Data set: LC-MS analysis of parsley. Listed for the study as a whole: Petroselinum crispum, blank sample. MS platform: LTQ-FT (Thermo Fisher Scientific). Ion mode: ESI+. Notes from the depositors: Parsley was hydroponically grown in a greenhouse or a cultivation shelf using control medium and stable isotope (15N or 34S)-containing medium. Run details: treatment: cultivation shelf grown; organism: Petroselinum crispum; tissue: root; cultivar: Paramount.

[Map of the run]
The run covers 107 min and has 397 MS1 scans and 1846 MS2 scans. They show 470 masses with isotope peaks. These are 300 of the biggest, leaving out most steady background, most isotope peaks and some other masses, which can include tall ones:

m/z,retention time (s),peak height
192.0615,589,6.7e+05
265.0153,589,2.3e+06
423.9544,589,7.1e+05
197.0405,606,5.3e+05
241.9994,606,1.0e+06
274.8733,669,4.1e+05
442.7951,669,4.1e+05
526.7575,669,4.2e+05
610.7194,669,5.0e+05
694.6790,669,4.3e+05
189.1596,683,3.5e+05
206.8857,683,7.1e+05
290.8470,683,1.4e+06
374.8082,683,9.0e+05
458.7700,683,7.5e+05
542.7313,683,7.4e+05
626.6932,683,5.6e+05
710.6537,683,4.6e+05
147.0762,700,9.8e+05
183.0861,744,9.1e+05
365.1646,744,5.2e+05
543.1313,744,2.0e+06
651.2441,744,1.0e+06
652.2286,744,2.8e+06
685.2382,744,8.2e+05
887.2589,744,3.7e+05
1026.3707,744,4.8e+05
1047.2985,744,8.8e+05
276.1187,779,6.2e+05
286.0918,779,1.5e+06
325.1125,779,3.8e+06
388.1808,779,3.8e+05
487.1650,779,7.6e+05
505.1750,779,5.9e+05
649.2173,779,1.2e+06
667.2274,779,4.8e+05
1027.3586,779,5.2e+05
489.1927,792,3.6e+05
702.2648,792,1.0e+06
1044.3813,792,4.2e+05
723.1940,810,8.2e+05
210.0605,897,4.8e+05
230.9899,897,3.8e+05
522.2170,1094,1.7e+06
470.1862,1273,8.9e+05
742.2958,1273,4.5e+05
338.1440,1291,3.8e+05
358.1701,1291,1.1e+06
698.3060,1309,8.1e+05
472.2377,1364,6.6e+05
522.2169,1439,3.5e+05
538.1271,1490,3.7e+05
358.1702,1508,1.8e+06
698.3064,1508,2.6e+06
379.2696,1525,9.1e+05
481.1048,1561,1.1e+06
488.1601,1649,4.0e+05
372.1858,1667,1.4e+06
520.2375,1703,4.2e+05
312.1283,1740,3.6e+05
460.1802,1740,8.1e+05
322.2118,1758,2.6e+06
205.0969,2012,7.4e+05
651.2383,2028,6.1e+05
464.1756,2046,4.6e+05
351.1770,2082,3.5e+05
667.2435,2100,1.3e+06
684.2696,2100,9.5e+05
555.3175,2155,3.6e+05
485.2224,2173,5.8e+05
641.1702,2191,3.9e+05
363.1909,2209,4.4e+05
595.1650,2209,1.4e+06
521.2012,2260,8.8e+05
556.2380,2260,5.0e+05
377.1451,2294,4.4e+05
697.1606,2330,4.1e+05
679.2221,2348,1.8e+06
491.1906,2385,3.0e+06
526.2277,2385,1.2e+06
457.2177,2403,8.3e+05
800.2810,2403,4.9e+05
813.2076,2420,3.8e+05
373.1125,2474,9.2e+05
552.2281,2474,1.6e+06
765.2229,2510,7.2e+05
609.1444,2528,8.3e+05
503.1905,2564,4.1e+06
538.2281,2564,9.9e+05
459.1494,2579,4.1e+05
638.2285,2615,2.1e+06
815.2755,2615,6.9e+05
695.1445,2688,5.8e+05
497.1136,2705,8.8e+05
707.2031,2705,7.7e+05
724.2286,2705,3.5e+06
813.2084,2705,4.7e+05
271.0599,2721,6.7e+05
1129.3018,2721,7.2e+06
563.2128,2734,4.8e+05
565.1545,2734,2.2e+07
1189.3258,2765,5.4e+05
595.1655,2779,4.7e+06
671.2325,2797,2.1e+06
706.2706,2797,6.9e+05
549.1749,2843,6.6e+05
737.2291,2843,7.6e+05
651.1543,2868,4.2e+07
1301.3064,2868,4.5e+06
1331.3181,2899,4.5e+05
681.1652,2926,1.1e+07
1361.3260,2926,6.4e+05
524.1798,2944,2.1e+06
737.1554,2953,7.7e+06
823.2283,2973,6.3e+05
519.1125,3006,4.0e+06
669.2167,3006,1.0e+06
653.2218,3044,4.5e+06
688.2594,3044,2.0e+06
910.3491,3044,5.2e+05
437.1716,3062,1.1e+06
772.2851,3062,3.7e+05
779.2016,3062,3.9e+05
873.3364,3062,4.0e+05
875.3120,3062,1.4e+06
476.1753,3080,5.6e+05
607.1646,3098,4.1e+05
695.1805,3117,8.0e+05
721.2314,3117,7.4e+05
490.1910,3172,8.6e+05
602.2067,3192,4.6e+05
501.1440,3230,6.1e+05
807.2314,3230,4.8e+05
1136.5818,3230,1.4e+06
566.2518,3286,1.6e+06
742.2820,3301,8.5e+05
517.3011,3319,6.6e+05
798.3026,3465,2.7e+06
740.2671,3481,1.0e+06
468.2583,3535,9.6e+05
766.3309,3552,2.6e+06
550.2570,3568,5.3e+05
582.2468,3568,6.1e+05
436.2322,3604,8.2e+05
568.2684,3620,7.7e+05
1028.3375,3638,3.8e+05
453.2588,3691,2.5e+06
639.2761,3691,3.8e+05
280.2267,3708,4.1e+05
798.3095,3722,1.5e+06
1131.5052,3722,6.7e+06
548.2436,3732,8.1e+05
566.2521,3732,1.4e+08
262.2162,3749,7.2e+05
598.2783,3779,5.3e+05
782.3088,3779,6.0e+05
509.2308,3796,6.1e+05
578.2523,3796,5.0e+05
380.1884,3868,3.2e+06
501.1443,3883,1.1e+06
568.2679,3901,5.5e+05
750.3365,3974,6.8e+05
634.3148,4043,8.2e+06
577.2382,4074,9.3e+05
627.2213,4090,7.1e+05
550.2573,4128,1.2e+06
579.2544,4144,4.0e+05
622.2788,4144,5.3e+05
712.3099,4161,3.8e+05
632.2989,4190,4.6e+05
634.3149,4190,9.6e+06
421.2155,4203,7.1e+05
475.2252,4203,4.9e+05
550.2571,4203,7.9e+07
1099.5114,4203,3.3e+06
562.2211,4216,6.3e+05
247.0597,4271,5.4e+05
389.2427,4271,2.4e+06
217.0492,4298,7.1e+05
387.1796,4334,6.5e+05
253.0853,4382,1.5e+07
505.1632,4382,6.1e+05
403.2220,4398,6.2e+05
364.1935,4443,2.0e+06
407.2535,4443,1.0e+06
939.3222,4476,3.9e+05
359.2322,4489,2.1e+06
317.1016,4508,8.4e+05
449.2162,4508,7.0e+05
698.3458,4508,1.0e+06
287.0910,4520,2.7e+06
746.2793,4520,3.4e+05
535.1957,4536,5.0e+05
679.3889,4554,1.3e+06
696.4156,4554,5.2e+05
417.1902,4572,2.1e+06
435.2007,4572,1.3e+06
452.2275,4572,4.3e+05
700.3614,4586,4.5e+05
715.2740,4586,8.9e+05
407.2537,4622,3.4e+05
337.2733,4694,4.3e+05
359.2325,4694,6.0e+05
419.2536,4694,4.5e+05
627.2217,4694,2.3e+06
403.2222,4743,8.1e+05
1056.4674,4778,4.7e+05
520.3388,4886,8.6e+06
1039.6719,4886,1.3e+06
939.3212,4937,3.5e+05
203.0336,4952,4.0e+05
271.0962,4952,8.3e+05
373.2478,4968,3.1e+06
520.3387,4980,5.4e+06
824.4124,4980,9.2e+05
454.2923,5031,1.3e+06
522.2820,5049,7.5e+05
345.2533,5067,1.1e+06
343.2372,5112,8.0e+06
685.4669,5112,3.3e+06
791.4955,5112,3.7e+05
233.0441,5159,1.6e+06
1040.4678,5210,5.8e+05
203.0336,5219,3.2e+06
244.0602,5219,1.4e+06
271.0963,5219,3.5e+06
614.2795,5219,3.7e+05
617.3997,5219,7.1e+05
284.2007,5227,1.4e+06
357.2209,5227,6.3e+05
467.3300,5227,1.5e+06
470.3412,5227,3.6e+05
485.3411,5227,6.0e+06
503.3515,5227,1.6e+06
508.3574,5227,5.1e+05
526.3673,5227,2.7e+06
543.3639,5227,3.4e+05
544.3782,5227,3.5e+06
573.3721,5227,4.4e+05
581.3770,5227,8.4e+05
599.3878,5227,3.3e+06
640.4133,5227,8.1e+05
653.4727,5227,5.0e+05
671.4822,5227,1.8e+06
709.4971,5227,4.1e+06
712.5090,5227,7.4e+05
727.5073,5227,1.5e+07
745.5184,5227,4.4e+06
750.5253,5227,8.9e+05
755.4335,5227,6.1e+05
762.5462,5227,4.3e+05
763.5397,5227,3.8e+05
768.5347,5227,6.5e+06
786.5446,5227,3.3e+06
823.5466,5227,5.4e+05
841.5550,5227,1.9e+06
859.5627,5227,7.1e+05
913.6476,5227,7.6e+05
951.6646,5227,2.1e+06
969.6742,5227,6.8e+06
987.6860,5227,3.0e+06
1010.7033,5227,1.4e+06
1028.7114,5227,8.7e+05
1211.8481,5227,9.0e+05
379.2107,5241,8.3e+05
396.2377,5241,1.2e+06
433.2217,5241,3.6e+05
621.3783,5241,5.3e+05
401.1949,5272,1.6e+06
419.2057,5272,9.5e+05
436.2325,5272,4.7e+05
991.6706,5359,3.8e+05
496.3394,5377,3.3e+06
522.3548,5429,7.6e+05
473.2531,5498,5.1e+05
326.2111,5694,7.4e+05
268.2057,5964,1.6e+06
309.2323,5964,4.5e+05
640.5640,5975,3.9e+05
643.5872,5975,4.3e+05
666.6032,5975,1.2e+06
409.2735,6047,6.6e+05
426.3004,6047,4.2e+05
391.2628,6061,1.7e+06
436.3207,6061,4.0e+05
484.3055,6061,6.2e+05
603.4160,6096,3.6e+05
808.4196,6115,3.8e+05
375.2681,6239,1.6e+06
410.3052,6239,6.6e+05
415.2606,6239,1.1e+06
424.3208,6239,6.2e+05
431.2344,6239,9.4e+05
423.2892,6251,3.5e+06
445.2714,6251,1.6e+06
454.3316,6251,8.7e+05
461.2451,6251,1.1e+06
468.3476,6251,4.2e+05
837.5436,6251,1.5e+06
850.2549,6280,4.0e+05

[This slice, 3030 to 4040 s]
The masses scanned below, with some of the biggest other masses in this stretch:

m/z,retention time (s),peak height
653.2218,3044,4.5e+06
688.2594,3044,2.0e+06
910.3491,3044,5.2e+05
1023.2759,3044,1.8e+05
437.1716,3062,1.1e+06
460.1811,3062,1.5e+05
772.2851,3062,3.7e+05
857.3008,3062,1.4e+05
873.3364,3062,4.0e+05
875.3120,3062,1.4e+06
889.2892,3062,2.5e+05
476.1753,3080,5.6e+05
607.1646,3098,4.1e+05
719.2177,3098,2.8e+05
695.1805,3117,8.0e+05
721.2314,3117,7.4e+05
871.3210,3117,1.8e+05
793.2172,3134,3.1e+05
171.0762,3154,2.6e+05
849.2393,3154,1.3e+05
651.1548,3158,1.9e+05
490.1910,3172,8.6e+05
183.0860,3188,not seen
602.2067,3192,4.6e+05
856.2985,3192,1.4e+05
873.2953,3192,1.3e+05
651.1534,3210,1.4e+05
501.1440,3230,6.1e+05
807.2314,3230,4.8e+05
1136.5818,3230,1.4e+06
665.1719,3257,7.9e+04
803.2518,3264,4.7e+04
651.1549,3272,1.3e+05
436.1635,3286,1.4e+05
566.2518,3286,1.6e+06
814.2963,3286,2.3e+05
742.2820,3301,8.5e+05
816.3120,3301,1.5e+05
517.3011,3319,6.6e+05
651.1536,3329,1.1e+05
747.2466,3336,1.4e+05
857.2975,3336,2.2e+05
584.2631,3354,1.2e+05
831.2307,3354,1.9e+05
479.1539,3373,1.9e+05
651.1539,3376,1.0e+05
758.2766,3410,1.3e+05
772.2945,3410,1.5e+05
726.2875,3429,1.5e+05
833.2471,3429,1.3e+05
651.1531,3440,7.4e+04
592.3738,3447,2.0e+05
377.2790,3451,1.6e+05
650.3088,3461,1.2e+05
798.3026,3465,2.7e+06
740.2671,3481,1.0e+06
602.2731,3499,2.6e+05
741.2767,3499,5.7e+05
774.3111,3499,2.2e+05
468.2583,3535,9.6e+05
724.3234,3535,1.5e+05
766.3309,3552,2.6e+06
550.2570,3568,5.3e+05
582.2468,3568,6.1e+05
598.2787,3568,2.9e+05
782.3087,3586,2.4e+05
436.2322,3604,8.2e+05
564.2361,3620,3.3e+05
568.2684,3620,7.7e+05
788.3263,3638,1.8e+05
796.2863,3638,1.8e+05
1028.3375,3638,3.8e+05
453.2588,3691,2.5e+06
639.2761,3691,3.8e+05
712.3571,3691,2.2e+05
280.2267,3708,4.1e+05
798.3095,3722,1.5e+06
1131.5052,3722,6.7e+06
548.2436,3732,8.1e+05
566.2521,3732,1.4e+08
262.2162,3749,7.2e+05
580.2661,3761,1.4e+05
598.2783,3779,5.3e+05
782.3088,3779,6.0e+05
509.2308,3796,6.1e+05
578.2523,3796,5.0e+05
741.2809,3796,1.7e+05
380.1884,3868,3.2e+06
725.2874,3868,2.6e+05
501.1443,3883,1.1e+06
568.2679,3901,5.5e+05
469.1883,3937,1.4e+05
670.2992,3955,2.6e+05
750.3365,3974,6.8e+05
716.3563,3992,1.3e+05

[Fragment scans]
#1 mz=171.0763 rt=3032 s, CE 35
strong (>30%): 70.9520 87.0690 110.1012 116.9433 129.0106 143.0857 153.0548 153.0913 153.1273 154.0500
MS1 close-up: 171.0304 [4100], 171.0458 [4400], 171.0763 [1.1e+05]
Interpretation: Best ion formula, uncertain: C7H11N2O3+. Some main peaks are unassigned, so the spectrum may be mixed.

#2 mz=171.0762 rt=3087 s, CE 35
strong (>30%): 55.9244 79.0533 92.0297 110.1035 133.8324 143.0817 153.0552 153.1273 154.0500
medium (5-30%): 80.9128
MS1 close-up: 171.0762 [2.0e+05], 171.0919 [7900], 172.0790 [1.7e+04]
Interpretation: The ion is C7H11N2O3+. Some main peaks are unassigned, so the spectrum may be mixed.

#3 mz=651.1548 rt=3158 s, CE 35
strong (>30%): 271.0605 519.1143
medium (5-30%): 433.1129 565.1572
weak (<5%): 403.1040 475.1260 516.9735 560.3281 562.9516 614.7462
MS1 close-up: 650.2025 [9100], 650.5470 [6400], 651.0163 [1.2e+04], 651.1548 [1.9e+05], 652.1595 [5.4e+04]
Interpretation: Ion C29H31O17+, likely [M+H]+ of C29H30O17; structure open.
Annotated peaks: 565.1572 C26H29O14+ | 519.1143 C24H23O13+ | 433.1129 C21H21O10+ | 271.0605 C15H11O5+

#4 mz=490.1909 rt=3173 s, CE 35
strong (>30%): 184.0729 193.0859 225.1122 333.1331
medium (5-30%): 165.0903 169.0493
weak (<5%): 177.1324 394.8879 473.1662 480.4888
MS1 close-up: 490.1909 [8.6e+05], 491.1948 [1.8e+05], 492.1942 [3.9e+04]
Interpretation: Tentative formulas, best first: C21H32NO12+ 0.90. If right, neutral C21H28O12, [M+NH4]+. Under C21H32NO12+: fragments: 333.1331 C18H21O6+, 225.1122 C12H17O4+, 193.0859 C11H13O3+, 169.0493 C8H9O4+, 165.0903 C10H13O2+.

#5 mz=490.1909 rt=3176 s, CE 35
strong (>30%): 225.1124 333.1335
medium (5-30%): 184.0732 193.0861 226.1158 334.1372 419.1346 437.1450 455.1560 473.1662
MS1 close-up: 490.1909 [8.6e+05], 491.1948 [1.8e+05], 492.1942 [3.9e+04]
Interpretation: Ion C21H32NO12+, likely [M+NH4]+ of C21H28O12; structure open.
Annotated peaks: 473.1662 C21H29O12+ | 455.1560 C21H27O11+ | 437.1450 C21H25O10+ | 419.1346 C21H23O9+ | 333.1335 C18H21O6+ | 225.1124 C12H17O4+ | 193.0861 C11H13O3+

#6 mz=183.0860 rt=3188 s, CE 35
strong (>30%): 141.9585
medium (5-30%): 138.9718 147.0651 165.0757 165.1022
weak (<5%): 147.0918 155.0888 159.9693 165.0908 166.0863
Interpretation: The ion is C6H15O6+. Some main peaks are unassigned, so the spectrum may be mixed.

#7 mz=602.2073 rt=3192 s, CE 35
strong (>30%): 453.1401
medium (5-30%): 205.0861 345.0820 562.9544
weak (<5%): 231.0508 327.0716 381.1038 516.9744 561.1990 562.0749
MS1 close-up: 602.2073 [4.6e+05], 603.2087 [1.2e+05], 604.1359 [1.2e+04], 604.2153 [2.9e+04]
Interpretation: Best ion formula, uncertain: C26H36NO15+.
Annotated peaks: 453.1401 C21H25O11+ | 381.1038 C14H21O12+ | 345.0820 C14H17O10+ | 205.0861 C12H13O3+

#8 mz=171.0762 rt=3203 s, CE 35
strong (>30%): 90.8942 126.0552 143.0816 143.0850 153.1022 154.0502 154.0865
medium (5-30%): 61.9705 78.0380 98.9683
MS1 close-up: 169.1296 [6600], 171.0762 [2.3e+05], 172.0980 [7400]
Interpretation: Best ion formula, uncertain: C7H11N2O3+. Some main peaks are unassigned, so the spectrum may be mixed.

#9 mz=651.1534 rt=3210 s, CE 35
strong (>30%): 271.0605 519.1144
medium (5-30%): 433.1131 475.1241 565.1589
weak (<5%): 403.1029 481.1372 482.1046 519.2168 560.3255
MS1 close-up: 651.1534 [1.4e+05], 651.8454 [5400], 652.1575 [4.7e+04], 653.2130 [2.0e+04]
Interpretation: Ion C29H31O17+, likely [M+H]+ of C29H30O17; structure open.
Annotated peaks: 519.1144 C24H23O13+ | 475.1241 C23H23O11+ | 433.1131 C21H21O10+ | 271.0605 C15H11O5+

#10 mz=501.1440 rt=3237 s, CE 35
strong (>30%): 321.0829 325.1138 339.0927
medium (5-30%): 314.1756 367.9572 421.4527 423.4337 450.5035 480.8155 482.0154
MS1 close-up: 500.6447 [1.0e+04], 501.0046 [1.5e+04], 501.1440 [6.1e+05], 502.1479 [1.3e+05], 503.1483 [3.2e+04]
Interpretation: Neutral losses: C6H10O5 to 339.0927, C6H8O6 to 325.1138. Tentative formulas, best first: C23H25N4O7S+ 0.08.

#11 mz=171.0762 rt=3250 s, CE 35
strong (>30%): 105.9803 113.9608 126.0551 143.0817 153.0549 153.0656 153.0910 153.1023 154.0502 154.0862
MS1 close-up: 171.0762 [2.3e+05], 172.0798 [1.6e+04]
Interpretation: Best ion formula, uncertain: C7H11N2O3+. Some main peaks are unassigned, so the spectrum may be mixed.

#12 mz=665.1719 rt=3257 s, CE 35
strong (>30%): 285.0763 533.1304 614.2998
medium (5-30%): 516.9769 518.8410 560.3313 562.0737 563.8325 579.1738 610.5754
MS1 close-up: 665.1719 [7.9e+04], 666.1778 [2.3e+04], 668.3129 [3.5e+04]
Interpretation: Neutral losses: C3H2O3 to 579.1738, C5H8O4 to 533.1304.

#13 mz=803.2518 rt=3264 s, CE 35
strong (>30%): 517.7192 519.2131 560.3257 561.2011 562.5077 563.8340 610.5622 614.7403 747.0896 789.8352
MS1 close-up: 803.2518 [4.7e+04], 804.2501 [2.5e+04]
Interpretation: Best ion formula, uncertain: C40H44NaO16+. Some main peaks are unassigned, so the spectrum may be mixed.

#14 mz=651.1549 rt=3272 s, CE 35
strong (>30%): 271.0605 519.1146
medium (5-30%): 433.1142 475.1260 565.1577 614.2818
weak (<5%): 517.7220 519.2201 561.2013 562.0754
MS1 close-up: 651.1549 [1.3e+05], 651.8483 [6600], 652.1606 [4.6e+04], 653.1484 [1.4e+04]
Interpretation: Ion C29H31O17+, likely [M+H]+ of C29H30O17; structure open.
Annotated peaks: 565.1577 C26H29O14+ | 519.1146 C24H23O13+ | 433.1142 C21H21O10+ | 271.0605 C15H11O5+

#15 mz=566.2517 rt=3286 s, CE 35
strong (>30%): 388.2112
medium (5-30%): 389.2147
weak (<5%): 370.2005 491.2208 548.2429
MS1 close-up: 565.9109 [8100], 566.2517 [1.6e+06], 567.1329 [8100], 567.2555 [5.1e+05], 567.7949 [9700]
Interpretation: Tentative formulas, best first: C35H36NO6+ 0.38.

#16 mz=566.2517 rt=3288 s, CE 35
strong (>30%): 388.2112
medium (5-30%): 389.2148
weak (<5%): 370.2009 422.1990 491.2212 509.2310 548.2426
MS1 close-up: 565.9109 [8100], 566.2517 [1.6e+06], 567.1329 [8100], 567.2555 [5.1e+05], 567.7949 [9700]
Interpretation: Tentative formulas, best first: C35H36NO6+ 0.38; C33H37NNaO6+ 0.17; C27H40N3O8S+ 0.11.

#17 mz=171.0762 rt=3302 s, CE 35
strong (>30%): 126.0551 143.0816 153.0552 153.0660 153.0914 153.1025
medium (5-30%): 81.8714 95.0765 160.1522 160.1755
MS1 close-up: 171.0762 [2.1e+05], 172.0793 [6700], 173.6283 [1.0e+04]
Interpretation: Best ion formula, uncertain: C7H11N2O3+. Some main peaks are unassigned, so the spectrum may be mixed.

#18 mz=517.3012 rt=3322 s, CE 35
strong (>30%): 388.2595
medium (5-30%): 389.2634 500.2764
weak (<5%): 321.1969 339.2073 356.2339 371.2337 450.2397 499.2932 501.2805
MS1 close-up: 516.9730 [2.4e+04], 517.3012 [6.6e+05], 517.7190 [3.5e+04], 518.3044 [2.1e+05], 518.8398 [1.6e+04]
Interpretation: Neutral losses: C5H7NO3 to 388.2595. Tentative formulas, best first: C27H41N4O6+ 0.67; C25H46N2O7P+ 0.33. If right, neutral C27H40N4O6, [M+H]+. Under C27H41N4O6+: peaks explained: 500.2764 C27H38N3O6+, 388.2595 C22H34N3O3+, 371.2337 C22H31N2O3+.

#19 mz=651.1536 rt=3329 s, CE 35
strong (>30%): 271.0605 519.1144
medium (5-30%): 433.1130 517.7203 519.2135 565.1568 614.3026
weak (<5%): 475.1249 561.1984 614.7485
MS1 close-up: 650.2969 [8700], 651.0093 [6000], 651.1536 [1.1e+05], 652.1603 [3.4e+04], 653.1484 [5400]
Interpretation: Ion C29H31O17+, likely [M+H]+ of C29H30O17; structure open.
Annotated peaks: 565.1568 C26H29O14+ | 519.1144 C24H23O13+ | 433.1130 C21H21O10+ | 271.0605 C15H11O5+

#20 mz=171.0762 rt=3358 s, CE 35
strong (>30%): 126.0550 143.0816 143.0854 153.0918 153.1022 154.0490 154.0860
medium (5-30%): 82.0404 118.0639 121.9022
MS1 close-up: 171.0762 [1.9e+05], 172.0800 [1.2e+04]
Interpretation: Best ion formula, uncertain: C7H11N2O3+. Some main peaks are unassigned, so the spectrum may be mixed.

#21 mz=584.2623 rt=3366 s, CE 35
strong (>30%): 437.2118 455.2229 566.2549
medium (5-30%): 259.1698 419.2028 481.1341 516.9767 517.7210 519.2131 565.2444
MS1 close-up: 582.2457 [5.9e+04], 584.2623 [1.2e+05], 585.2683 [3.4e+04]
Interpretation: Tentative formulas, best first: C36H39FNO3S+ 0.21; C23H48NNaO10PS+ 0.20.

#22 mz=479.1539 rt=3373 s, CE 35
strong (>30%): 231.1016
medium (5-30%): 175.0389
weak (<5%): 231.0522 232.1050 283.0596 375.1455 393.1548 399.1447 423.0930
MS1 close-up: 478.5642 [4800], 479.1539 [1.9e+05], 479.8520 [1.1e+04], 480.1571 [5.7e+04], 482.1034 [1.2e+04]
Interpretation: The ion is C23H27O11+. Class: Coumarins and derivatives.
Annotated peaks: 231.1016 C14H15O3+ | 175.0389 C10H7O3+

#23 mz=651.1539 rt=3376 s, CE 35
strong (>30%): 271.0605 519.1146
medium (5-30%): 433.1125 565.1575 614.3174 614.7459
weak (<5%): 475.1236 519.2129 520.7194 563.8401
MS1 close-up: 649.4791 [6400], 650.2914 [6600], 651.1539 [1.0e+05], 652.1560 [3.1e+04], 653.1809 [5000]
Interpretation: Ion C29H31O17+, likely [M+H]+ of C29H30O17; structure open.
Annotated peaks: 565.1575 C26H29O14+ | 519.1146 C24H23O13+ | 475.1236 C23H23O11+ | 433.1125 C21H21O10+ | 271.0605 C15H11O5+

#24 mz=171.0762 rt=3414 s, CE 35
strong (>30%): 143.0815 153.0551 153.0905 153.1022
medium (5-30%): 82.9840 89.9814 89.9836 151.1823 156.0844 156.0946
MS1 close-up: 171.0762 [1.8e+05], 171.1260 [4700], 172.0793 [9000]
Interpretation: Neutral losses: CO to 143.0815.

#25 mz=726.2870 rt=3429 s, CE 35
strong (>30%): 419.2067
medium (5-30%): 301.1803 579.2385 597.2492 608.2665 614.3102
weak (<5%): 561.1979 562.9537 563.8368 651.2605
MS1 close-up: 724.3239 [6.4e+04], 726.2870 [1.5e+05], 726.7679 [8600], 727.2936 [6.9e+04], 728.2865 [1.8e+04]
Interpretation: Tentative formulas, best first: C39H45NNaO11+ 0.27.

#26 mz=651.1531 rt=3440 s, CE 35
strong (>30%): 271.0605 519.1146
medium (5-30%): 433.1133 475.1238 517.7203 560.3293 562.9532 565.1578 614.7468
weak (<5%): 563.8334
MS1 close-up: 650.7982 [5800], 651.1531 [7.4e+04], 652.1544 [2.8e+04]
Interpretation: Tentative formulas, best first: C27H32NaO17+ 0.58; C29H31O17+ 0.19. If right, neutral C27H32O17, [M+Na]+. Under C27H32NaO17+: fragment formulas: 565.1578 C26H29O14+, 519.1146 C24H23O13+, 475.1238 C23H23O11+, 433.1133 C21H21O10+, 271.0605 C15H11O5+.

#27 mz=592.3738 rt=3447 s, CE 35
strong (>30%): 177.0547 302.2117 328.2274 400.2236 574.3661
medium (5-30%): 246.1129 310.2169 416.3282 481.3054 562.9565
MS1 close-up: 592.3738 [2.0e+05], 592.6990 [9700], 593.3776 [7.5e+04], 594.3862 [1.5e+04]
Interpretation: Tentative formulas, best first: C35H50N3O5+ 0.77. Under C35H50N3O5+: peaks explained: 574.3661 C35H48N3O4+, 481.3054 C29H41N2O4+, 416.3282 C25H42N3O2+, 400.2236 C22H30N3O4+, 328.2274 C21H30NO2+, 310.2169 C21H28NO+, 302.2117 C19H28NO2+, 246.1129 C14H16NO3+, 177.0547 C10H9O3+.

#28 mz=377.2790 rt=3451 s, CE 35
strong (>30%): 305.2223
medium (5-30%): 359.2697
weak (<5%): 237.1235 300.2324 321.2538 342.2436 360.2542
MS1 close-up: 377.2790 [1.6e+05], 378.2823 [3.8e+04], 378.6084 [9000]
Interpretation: The ion is C22H37N2O3+.
Annotated peaks: 359.2697 C22H35N2O2+ | 305.2223 C18H29N2O2+

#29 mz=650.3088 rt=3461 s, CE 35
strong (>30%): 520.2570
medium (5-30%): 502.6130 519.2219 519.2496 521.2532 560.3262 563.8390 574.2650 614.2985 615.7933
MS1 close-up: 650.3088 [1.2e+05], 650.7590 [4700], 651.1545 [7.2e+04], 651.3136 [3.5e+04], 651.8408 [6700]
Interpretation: Tentative formulas, best first: C33H49NO10P+ 0.34.

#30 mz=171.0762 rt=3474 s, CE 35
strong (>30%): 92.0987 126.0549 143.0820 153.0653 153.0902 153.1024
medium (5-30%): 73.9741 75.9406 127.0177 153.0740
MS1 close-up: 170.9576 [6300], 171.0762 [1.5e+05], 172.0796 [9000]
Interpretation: Best ion formula, uncertain: C7H11N2O3+. Some main peaks are unassigned, so the spectrum may be mixed.

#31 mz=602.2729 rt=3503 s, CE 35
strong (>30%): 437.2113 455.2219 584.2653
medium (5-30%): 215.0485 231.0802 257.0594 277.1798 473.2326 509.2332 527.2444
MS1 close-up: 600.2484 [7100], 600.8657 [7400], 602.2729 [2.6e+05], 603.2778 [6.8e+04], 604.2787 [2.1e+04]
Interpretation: Neutral losses: C5H7NO3 to 473.2326. Tentative formulas, best first: C35H40NO8+ 0.41.

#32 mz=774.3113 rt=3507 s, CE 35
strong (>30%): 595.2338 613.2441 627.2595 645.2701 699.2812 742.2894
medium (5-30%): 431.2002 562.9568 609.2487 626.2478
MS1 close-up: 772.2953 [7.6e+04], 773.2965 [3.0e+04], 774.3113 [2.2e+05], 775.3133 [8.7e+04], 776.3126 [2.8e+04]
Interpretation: Neutral losses: C2H5NO2 to 699.2812, C5H7NO3 to 645.2701.

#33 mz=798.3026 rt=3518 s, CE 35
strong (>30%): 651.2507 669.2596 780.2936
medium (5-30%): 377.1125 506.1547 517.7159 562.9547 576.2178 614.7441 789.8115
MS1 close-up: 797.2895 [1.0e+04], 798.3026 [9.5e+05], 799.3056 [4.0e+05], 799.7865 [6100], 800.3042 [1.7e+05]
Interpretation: Neutral losses: H2O to 780.2936, C5H7NO3 to 669.2596.

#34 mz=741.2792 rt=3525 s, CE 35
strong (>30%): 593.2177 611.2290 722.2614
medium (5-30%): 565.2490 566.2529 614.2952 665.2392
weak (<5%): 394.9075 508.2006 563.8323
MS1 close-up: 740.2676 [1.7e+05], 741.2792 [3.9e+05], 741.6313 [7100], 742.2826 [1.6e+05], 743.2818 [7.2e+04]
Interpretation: Tentative formulas, best first: C30H46N4NaO16+ 0.09.

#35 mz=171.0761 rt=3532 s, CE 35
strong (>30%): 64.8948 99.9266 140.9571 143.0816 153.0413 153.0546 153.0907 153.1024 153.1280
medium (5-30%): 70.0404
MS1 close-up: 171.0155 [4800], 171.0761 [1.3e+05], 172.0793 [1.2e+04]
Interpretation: Best ion formula, uncertain: C7H11N2O3+. Some main peaks are unassigned, so the spectrum may be mixed.

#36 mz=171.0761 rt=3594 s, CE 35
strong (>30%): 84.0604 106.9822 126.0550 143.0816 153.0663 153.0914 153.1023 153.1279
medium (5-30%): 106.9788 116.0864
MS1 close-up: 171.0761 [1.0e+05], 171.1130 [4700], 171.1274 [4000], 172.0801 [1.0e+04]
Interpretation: Neutral losses: H2O to 153.0663, CO to 143.0816, CH3NO to 126.0550.

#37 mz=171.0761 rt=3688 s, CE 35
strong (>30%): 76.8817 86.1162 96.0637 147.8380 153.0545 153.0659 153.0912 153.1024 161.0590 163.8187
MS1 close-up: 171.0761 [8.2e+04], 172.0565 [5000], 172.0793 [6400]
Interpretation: Best ion formula, uncertain: C7H11N2O3+. Some main peaks are unassigned, so the spectrum may be mixed.

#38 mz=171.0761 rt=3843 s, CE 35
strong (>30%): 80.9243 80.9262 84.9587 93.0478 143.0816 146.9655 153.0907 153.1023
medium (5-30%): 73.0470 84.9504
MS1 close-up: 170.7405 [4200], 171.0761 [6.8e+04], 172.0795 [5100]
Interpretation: Neutral losses: CO to 143.0816.

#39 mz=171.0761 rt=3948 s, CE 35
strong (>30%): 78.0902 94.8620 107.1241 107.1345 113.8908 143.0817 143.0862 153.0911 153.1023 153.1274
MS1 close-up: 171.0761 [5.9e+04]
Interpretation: Best ion formula, uncertain: C7H11N2O3+. Some main peaks are unassigned, so the spectrum may be mixed.

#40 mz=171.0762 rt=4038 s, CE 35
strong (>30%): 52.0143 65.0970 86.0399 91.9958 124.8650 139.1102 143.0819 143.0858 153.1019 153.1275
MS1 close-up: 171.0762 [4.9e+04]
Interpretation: Best ion formula, uncertain: C7H11N2O3+. Some main peaks are unassigned, so the spectrum may be mixed.

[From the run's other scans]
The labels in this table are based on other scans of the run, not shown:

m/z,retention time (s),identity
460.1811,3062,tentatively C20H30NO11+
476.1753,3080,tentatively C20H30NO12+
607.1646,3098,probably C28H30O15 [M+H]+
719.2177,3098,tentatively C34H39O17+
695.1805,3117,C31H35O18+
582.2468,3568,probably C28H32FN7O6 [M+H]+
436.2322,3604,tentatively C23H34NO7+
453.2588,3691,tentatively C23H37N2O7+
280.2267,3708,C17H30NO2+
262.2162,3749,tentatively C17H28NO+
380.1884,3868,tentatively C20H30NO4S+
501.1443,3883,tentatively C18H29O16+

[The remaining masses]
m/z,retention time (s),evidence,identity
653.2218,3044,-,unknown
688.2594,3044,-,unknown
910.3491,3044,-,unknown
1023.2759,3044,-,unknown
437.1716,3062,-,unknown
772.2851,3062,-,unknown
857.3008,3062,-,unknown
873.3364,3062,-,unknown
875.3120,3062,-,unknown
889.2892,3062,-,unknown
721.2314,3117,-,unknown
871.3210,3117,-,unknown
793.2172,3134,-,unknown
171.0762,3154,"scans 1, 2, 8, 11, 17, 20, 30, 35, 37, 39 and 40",tentatively C7H11N2O3+ (the spectrum may be mixed)
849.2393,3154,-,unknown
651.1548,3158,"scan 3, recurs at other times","probably C29H30O17 [M+H]+ (perhaps background, or a peak's tail)"
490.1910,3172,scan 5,probably C21H28O12 [M+NH4]+
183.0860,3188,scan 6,"probably C6H15O6+ (the spectrum may be mixed) (not in the survey scan, so doubtful)"
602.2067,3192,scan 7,tentatively C26H36NO15+
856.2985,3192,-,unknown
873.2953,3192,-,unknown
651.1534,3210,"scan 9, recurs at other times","probably C29H30O17 [M+H]+ (perhaps background, or a peak's tail)"
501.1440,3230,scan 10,unknown
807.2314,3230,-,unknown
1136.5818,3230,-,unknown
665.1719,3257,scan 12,unknown
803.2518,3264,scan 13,tentatively C40H44NaO16+ (the spectrum may be mixed)
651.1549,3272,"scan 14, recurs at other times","probably C29H30O17 [M+H]+ (perhaps background, or a peak's tail)"
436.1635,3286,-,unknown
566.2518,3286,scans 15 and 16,unknown
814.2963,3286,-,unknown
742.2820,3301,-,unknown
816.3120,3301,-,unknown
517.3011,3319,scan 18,unknown
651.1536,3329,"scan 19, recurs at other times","probably C29H30O17 [M+H]+ (perhaps background, or a peak's tail)"
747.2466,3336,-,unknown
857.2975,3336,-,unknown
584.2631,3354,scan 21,unknown
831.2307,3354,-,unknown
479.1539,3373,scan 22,C23H27O11+
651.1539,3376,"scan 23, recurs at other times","probably C29H30O17 [M+H]+ (perhaps background, or a peak's tail)"
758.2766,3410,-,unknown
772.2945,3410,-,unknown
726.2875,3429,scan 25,unknown
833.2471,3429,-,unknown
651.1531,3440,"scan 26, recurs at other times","unknown (perhaps background, or a peak's tail)"
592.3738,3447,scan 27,unknown
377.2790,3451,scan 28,C22H37N2O3+
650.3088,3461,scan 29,unknown
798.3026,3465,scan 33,unknown
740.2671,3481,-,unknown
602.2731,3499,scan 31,unknown
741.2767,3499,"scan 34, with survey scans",probably an isotope peak of 740.2671
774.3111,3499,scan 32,unknown
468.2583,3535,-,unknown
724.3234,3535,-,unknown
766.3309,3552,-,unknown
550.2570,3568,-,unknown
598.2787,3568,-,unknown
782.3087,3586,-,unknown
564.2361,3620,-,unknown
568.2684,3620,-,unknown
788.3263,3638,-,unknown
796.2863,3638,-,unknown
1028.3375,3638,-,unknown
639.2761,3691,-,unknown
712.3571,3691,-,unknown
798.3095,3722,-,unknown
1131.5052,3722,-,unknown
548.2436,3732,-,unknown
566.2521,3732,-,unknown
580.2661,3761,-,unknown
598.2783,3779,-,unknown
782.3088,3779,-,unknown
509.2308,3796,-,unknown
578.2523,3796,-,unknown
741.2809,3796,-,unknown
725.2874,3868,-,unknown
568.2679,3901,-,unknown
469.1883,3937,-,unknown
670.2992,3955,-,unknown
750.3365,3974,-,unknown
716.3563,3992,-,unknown